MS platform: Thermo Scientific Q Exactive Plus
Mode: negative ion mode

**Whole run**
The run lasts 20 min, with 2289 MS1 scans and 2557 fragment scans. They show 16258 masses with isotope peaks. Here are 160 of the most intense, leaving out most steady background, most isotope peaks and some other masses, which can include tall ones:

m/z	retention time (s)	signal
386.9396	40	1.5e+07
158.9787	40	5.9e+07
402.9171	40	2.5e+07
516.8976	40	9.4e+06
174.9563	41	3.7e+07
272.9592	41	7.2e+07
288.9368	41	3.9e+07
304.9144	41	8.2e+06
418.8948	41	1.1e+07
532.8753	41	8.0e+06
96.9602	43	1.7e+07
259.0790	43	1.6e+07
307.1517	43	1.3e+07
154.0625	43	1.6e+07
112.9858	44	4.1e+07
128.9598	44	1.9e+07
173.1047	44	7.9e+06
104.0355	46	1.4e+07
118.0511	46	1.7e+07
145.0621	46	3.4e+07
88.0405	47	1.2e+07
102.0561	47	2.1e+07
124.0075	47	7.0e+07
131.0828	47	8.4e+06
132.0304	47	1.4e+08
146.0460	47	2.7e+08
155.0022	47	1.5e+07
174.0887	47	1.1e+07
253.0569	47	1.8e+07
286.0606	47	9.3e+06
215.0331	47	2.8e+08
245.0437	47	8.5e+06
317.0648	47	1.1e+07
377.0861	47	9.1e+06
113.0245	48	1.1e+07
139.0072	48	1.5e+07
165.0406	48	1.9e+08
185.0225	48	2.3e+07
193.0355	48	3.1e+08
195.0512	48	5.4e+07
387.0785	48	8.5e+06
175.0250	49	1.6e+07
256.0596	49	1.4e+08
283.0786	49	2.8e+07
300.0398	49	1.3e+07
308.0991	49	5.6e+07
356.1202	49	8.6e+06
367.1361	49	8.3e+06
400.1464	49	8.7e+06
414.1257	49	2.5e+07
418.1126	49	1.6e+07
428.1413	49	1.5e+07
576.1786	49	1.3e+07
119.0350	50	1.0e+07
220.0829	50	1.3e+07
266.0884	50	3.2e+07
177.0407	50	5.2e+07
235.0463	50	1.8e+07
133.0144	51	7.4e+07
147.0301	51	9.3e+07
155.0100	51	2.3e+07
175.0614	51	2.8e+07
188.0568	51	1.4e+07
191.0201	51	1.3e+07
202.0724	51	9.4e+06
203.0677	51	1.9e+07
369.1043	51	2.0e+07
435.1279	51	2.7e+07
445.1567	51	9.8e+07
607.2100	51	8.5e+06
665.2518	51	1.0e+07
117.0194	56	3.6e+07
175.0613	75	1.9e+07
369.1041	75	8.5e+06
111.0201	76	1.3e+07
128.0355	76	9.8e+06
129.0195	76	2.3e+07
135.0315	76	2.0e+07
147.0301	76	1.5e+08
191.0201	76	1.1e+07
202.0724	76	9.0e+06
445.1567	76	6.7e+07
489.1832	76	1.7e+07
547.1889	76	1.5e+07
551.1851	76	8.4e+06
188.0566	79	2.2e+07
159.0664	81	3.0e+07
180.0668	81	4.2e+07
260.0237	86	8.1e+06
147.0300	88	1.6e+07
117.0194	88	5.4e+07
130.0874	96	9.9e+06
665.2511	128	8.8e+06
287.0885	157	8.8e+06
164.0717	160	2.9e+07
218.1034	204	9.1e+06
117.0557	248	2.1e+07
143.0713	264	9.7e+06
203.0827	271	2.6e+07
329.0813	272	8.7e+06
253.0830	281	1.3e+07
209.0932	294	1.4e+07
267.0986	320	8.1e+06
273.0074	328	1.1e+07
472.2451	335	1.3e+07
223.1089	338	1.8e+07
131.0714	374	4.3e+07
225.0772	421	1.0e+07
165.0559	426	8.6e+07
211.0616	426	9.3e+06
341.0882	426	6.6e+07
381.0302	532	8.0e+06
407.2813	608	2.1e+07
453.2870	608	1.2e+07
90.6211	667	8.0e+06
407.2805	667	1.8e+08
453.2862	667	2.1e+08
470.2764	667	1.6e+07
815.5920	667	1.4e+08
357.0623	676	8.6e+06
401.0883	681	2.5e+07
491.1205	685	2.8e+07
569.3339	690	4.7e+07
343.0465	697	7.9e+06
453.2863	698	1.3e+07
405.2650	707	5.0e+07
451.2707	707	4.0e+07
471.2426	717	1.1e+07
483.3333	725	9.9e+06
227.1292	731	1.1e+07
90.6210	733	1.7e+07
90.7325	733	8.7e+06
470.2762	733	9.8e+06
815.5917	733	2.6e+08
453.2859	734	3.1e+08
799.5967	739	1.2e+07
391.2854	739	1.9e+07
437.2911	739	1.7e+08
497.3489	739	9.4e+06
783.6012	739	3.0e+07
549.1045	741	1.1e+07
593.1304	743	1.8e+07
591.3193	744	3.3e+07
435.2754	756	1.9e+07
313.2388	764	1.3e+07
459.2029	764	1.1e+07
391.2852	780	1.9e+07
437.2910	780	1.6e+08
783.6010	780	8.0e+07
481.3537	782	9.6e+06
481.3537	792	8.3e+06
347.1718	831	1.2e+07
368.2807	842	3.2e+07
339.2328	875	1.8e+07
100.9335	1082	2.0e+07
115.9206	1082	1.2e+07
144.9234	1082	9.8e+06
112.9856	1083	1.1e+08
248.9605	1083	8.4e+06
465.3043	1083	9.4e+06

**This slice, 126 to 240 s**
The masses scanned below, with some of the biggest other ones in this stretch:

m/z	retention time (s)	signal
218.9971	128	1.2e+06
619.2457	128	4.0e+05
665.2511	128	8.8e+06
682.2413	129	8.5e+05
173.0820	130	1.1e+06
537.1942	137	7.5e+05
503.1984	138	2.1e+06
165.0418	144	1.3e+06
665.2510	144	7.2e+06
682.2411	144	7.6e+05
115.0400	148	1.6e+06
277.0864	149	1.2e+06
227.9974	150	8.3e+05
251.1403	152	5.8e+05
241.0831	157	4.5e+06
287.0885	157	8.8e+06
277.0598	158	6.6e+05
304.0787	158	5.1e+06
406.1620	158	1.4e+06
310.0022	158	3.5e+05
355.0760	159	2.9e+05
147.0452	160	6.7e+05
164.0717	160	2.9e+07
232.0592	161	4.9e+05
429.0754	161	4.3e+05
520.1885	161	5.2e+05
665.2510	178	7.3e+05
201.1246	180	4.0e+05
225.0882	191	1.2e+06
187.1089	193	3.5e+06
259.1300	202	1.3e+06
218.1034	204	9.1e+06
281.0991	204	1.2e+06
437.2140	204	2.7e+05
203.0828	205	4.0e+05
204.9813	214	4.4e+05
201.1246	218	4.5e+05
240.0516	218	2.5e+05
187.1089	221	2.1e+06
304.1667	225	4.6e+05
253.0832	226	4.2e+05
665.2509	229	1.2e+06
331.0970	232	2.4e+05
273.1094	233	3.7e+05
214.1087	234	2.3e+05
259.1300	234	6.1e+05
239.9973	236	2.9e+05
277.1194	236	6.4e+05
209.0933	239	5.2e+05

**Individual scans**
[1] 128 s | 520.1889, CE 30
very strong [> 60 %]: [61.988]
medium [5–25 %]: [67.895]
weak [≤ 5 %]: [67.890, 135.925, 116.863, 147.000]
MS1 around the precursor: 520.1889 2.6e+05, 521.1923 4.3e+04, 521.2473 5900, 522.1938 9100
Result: Candidate ion formulas, none certain: C18H34NO16-, score 0.69; C31H26N3O5-, score 0.24. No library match.

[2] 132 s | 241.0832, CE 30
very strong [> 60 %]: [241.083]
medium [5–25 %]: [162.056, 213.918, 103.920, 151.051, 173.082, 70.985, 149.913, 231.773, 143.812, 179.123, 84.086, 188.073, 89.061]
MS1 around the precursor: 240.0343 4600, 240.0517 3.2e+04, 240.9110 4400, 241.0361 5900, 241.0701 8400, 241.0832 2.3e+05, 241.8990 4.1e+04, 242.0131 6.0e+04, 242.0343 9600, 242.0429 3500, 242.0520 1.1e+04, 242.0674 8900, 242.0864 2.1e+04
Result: Composition C10H13N2O5-; not identified further. A better scan would help confirm this.

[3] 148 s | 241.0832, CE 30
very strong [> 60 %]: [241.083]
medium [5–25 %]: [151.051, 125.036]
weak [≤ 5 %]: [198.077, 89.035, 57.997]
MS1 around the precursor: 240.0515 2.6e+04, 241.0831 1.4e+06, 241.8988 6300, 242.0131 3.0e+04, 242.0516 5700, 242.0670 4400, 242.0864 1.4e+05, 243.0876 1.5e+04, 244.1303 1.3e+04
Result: Composition C10H13N2O5-; not identified further. Likely class: Pyrimidine nucleosides.
Peak formulas, by exact mass:
- 241.083 C10H13N2O5- (precursor)
- 198.077 C9H12NO4- loss of HNCO
- 151.051 C7H7N2O2- loss of C3H6O3
- 125.036 C5H5N2O2- loss of C5H8O3
- 89.035 C2H5N2O2- loss of C8H8O3

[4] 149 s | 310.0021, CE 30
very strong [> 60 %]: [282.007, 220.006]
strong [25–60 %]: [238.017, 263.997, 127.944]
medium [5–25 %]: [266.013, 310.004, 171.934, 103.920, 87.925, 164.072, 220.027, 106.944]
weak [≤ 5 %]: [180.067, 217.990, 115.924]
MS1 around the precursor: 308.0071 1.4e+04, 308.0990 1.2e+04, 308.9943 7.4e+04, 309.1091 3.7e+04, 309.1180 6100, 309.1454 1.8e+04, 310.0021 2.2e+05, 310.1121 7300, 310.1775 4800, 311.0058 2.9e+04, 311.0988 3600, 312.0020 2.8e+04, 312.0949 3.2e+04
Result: Neutral losses: CO to 282.007, CO2 to 266.013, CH2O2 to 263.997. No confident formula. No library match.

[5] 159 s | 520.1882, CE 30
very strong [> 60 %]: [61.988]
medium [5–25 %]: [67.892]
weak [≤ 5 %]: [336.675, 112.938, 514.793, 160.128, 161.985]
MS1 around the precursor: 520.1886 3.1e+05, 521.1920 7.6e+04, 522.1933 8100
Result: Candidate ion formulas, none certain: C18H34NO16-, score 0.65; C31H26N3O5-, score 0.23. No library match.

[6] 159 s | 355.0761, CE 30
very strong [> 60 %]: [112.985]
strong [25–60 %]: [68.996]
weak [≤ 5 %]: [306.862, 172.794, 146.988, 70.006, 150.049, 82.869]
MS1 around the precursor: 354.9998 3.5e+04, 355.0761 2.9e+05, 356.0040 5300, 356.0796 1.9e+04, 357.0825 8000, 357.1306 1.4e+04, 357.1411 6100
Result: This mass peaks at the same time as that of scan 2, and the two masses fit one molecule, C10H14N2O5, as [M-H]- there and [M+CF3COO]- here. From this scan alone: Composition C12H16N2NaO9-; not identified further. This ion alone may not settle the call.
Peak formulas, by exact mass:
- 112.985 C2H2NaO4-
- 68.996 CH2NaO2-

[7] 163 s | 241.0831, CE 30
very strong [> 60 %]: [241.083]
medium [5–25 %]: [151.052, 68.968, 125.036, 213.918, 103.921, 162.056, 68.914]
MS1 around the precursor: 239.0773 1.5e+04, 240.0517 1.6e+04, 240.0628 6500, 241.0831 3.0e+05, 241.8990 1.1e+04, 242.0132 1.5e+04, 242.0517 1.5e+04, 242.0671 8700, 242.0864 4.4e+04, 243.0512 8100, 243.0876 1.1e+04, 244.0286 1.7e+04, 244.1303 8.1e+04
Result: [M-H]- of C10H14N2O5; best candidate, uncertain: Thymidine, Cc1cn(C2CC(O)C(CO)O2)c(=O)[nH]c1=O.
Candidates for C10H14N2O5 [M-H]-, with the chance of each:
- Thymidine, Cc1cn(C2CC(O)C(CO)O2)c(=O)[nH]c1=O, p=0.59
- CC=C1C(=O)NC(=O)N1C1CC(O)C(CO)O1, p=0.06
- Cc1c[nH]c(=O)n(C2CC(O)C(CO)O2)c1=O, p=0.06
- Cc1cn(C2COC(CO)OC2)c(=O)[nH]c1=O, p=0.04
- none of these, p=0.25
Peak formulas, by exact mass:
- 241.083 C10H13N2O5- (precursor)
- 162.056 C9H8NO2- loss of CH5NO3
- 151.052 C7H7N2O2- loss of C3H6O3
- 125.036 C5H5N2O2- loss of C5H8O3

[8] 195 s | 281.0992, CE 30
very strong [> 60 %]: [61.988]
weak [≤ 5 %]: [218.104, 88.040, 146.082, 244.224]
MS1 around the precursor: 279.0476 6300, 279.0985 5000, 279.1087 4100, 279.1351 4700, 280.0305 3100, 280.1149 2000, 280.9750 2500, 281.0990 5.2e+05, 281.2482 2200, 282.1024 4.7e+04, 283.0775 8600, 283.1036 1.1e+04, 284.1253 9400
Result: Composition C9H17N2O8-; not identified further.

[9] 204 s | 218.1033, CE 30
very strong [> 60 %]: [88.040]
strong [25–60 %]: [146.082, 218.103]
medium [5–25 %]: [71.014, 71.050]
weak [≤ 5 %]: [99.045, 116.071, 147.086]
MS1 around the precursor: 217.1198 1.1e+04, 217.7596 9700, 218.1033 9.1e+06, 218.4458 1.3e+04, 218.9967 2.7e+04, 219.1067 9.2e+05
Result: [M-H]- of pantothenic acid (C9H17NO5); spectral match. CC(C)(CO)C(O)C(=O)NCCC(=O)O.
Peak formulas, by exact mass:
- 218.103 C9H16NO5- (precursor)
- 146.082 C6H12NO3- (*NC(=O)C(O)C(C)(C)CO)
- 116.071 C5H10NO2- loss of C4H6O3
- 99.045 C5H7O2- loss of C4H9NO3
- 88.040 C3H6NO2- loss of C6H10O3
- 71.050 C4H7O- (*C(C)(C)CO)
- 71.014 C3H3O2- loss of C6H13NO3

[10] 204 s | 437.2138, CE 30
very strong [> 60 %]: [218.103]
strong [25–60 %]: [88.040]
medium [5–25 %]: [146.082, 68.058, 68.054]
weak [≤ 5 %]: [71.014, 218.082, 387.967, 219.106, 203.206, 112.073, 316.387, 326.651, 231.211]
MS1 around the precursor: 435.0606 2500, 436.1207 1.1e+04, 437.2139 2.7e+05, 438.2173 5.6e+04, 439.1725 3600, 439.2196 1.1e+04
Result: Comes out with scan 9, and the two masses fit one molecule, C9H17NO5, as [M-H]- there and [2M-H]- here. The ion is then C18H33N2O10-.
Peak formulas, by exact mass:
- 218.103 C9H16NO5-
- 146.082 C6H12NO3-
- 88.040 C3H6NO2-
- 71.014 C3H3O2-

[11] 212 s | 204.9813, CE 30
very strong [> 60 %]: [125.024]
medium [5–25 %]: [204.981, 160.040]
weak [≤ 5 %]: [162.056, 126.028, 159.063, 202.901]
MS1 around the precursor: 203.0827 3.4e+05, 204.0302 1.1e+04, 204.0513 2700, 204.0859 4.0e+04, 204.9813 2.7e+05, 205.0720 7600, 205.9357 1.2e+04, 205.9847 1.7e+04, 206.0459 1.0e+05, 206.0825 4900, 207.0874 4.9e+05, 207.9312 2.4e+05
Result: Ion C6H5O6S-, likely [M-H]- of C6H6O6S; structure open.
Candidates for C6H6O6S [M-H]-, with the chance of each:
- Pyrogallol-2-O-sulfate, O=S(=O)(O)Oc1c(O)cccc1O, p=0.06
- 4-hydroxycatechol sulfate, O=S(=O)(O)Oc1cc(O)ccc1O, p=0.06
- Pyrogallol-1-O-sulphate, O=S(=O)(O)Oc1cccc(O)c1O, p=0.04
- (3,4-dihydroxyphenyl) hydrogen sulfate, O=S(=O)(O)Oc1ccc(O)c(O)c1 (in silico), p=0.04
- none of these, p=0.80
Peak formulas, by exact mass:
- 204.981 C6H5O6S- (precursor)
- 125.024 C6H5O3- loss of SO3

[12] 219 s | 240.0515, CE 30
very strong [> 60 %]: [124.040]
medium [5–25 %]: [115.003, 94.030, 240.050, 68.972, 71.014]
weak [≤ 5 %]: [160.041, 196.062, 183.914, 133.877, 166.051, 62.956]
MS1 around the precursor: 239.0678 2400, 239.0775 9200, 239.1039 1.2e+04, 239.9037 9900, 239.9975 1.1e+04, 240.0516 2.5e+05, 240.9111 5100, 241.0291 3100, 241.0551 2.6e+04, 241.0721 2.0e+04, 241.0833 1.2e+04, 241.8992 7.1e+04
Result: Ion C10H10NO6-, likely [M-H]- of C10H11NO6; structure open.
Candidates for C10H11NO6 [M-H]-, with the chance of each:
- O=Cc1ccc(CO)n1C(CC(=O)O)C(=O)O (in silico), p=0.16
- O=C(O)CC(C(=O)O)n1cccc1C(=O)CO (in silico), p=0.03
- none of these, p=0.81
Peak formulas, by exact mass:
- 240.050 C10H10NO6- (precursor)
- 160.041 C9H6NO2- loss of CH4O4
- 124.040 C6H6NO2- loss of C4H4O4
- 115.003 C4H3O4- loss of C6H7NO2
- 94.030 C5H4NO- loss of C5H6O5
- 71.014 C3H3O2- loss of C7H7NO4

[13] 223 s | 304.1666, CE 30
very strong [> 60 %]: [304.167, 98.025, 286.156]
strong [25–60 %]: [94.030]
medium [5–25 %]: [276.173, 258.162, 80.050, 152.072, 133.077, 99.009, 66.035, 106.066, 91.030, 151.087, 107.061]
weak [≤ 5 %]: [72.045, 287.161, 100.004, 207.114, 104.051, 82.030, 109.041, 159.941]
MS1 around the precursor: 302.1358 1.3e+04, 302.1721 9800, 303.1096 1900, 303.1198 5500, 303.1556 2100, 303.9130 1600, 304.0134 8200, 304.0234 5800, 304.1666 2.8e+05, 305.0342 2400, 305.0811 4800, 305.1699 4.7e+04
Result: Ion formula probably C16H22N3O3-.
Peak formulas, by exact mass:
- 304.167 C16H22N3O3- (precursor)
- 286.156 C16H20N3O2- loss of H2O
- 276.173 C15H22N3O2- loss of CO
- 258.162 C15H20N3O- loss of CH2O2
- 207.114 C11H15N2O2- loss of C5H7NO
- 152.072 C8H10NO2- loss of C8H12N2O
- 151.087 C8H11N2O- loss of C8H11NO2
- 133.077 C8H9N2- loss of C8H13NO3
- 109.041 C5H5N2O- loss of C11H17NO2
- 107.061 C6H7N2- loss of C10H15NO3
- 106.066 C7H8N- loss of C9H14N2O3
- 104.051 C7H6N-
- 100.004 C3H2NO3-
- 99.009 C4H3O3-
- 98.025 C4H4NO2-
- 94.030 C5H4NO-
- 91.030 C5H3N2-
- 82.030 C4H4NO-
- 80.050 C5H6N-
- 72.045 C3H6NO-
- 66.035 C4H4N-

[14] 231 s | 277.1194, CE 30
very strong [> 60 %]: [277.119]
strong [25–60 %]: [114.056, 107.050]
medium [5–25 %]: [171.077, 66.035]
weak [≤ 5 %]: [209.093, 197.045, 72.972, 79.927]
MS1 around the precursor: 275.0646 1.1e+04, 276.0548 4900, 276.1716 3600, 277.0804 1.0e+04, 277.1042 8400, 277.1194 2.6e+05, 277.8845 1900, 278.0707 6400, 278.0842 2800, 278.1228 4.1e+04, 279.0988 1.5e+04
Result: Composition C14H17N2O4-; not identified further.
Peak formulas, by exact mass:
- 277.119 C14H17N2O4- (precursor)
- 209.093 C10H13N2O3- loss of C4H4O
- 171.077 C7H11N2O3- loss of C7H6O
- 114.056 C5H8NO2- loss of C9H9NO2
- 107.050 C7H7O- loss of C7H10N2O3
- 66.035 C4H4N-

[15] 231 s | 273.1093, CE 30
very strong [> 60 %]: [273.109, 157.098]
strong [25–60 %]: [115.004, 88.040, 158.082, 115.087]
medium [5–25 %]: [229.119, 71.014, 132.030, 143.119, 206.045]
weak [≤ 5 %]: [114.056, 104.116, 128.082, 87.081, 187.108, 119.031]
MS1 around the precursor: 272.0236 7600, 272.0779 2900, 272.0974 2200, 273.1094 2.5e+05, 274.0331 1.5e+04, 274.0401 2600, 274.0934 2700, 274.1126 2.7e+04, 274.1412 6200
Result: Composition C11H17N2O6-; not identified further.
Peak formulas, by exact mass:
- 273.109 C11H17N2O6- (precursor)
- 229.119 C10H17N2O4- loss of CO2
- 158.082 C7H12NO3- loss of C4H5NO3
- 157.098 C7H13N2O2- loss of C4H4O4
- 143.119 C7H15N2O- loss of C4H2O5
- 132.030 C4H6NO4- loss of C7H11NO2
- 115.087 C5H11N2O- loss of C6H6O5
- 115.004 C4H3O4- loss of C7H14N2O2
- 88.040 C3H6NO2- loss of C8H11NO4
- 71.014 C3H3O2-

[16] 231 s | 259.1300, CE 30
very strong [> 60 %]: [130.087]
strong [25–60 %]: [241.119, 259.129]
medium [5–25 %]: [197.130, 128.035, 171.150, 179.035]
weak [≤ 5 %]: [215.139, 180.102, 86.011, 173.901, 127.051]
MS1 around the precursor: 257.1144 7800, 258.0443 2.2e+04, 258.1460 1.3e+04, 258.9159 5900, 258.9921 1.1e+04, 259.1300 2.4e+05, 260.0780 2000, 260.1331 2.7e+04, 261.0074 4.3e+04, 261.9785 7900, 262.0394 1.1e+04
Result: Ion C11H19N2O5-, likely [M-H]- of C11H20N2O5; structure open.
Candidates for C11H20N2O5 [M-H]-, with the chance of each:
- Glu-Leu, CC(C)CC(NC(=O)C(N)CCC(=O)O)C(=O)O, p=0.18
- glutamylisoleucine, CCC(C)C(NC(=O)C(N)CCC(=O)O)C(=O)O, p=0.11
- none of these, p=0.71
Peak formulas, by exact mass:
- 259.129 C11H19N2O5- (precursor)
- 241.119 C11H17N2O4- loss of H2O
- 197.130 C10H17N2O2- loss of CH2O3
- 171.150 C9H19N2O- loss of C2O4
- 130.087 C6H12NO2- loss of C5H7NO3
- 128.035 C5H6NO3- loss of C6H13NO2

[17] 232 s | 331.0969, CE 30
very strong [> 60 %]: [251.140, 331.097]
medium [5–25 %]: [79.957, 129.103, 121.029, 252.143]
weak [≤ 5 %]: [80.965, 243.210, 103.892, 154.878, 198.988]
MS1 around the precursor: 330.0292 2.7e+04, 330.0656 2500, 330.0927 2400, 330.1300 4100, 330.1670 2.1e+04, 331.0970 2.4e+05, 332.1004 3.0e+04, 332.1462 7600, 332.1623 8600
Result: Ion C13H19N2O6S-, likely [M-H]- of C13H20N2O6S; structure open.
Peak formulas, by exact mass:
- 331.097 C13H19N2O6S- (precursor)
- 251.140 C13H19N2O3- loss of SO3
- 129.103 C6H13N2O-
- 121.029 C7H5O2-

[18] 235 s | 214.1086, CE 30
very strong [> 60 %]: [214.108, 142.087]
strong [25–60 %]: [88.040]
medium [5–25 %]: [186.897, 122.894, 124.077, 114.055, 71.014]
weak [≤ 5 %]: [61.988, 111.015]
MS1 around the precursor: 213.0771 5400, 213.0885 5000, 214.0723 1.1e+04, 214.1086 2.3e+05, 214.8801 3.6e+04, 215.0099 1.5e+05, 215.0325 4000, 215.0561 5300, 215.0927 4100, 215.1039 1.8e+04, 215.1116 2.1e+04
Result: Ion C10H16NO4-, likely [M-H]- of C10H17NO4; structure open.
Peak formulas, by exact mass:
- 214.108 C10H16NO4- (precursor)
- 142.087 C7H12NO2- loss of C3H4O2
- 124.077 C7H10NO- loss of C3H6O3
- 114.055 C5H8NO2- loss of C5H8O2
- 88.040 C3H6NO2- loss of C7H10O2
- 71.014 C3H3O2- loss of C7H13NO2

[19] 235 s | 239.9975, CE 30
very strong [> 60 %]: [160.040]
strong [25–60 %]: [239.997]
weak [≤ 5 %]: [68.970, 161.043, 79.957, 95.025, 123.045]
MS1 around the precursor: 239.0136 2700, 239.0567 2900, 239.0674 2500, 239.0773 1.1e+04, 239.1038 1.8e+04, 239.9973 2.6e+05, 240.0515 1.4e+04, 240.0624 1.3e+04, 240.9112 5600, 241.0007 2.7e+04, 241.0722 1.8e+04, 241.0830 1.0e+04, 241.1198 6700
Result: Ion C9H6NO5S-, likely [M-H]- of C9H7NO5S; structure open.
Peak formulas, by exact mass:
- 239.997 C9H6NO5S- (precursor)
- 160.040 C9H6NO2- loss of SO3

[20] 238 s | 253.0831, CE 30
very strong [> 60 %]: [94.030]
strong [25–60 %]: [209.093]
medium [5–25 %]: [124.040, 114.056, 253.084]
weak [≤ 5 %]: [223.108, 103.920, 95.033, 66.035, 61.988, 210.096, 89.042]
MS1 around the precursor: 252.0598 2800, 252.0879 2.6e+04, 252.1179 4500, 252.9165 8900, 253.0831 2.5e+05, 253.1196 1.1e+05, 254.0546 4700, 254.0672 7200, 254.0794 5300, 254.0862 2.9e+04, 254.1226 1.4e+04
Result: Ion C11H13N2O5-, likely [M-H]- of C11H14N2O5; structure open.
Peak formulas, by exact mass:
- 253.084 C11H13N2O5- (precursor)
- 209.093 C10H13N2O3- loss of CO2
- 124.040 C6H6NO2- loss of C5H7NO3
- 114.056 C5H8NO2- loss of C6H5NO3
- 94.030 C5H4NO- loss of C6H9NO4

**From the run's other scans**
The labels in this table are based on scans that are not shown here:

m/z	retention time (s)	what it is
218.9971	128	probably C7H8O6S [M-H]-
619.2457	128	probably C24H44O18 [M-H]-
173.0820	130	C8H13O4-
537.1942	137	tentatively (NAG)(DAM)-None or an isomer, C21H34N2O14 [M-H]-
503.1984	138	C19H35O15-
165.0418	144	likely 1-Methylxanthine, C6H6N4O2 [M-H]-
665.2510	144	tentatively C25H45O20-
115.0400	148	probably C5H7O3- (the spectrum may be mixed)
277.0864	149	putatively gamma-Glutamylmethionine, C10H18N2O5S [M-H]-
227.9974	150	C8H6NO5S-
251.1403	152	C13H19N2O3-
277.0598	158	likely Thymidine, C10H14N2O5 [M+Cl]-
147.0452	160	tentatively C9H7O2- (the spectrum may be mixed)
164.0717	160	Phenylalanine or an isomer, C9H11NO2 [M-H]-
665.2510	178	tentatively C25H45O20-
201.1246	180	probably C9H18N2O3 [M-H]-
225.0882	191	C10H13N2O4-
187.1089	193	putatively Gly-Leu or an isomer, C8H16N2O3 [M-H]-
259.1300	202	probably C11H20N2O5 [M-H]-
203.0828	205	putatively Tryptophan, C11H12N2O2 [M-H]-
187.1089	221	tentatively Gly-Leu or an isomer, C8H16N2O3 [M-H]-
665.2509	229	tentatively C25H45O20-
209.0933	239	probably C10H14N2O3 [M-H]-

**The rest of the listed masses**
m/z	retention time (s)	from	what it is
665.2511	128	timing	probably [M+HCOO]- of the molecule that gives 619.2457 (C24H44O18)
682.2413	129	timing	probably [M+NO3]- of the molecule that gives 619.2457 (C24H44O18)
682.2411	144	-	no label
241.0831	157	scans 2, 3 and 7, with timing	probably [M-H]- of the molecule that gives 277.0598 (likely Thymidine)
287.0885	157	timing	probably [M+HCOO]- of the molecule that gives 277.0598 (likely Thymidine)
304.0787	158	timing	probably [M+NO3]- of the molecule that gives 277.0598 (likely Thymidine)
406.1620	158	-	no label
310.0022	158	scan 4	no label
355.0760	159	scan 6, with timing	probably C12H16N2NaO9-, though it may just be [M+CF3COO]- of the molecule that gives 277.0598 (likely Thymidine)
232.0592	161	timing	probably [M-H+HCOONa]- of the molecule that gives 164.0717 (Phenylalanine or an isomer)
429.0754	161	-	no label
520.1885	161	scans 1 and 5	no label
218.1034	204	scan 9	putatively pantothenic acid, C9H17NO5 [M-H]-
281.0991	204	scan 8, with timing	probably [M+NO3]- of the molecule that gives 218.1034 (putatively pantothenic acid)
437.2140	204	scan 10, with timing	probably [2M-H]- of the molecule that gives 218.1034 (putatively pantothenic acid)
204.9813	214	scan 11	probably C6H6O6S [M-H]-
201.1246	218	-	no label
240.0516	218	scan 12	probably C10H11NO6 [M-H]-
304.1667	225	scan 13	tentatively C16H22N3O3-
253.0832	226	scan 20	probably C11H14N2O5 [M-H]-
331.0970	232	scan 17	probably C13H20N2O6S [M-H]-
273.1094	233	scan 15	C11H17N2O6-
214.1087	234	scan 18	probably C10H17NO4 [M-H]-
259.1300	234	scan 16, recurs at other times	probably C11H20N2O5 [M-H]- (perhaps background, or a peak's tail)
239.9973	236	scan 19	probably C9H7NO5S [M-H]-
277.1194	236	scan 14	C14H17N2O4-

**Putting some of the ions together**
- At 128 s, 3 masses probably come from one molecule, C24H44O18: 619.2457 [M-H]-, 665.2511 [M+HCOO]- and 682.2413 [M+NO3]-.
- At 158 s, 4 masses probably come from one molecule, likely Thymidine (C10H14N2O5): 277.0598 [M+Cl]-, 241.0831 [M-H]-, 287.0885 [M+HCOO]- and 304.0787 [M+NO3]-.
- At 160 s, 2 masses probably come from one molecule, Phenylalanine or an isomer (C9H11NO2): 164.0717 [M-H]- and 232.0592 [M-H+HCOONa]-.
- At 204 s, 3 masses probably come from one molecule, putatively pantothenic acid (C9H17NO5): 218.1034 [M-H]-, 281.0991 [M+NO3]- and 437.2140 [2M-H]-.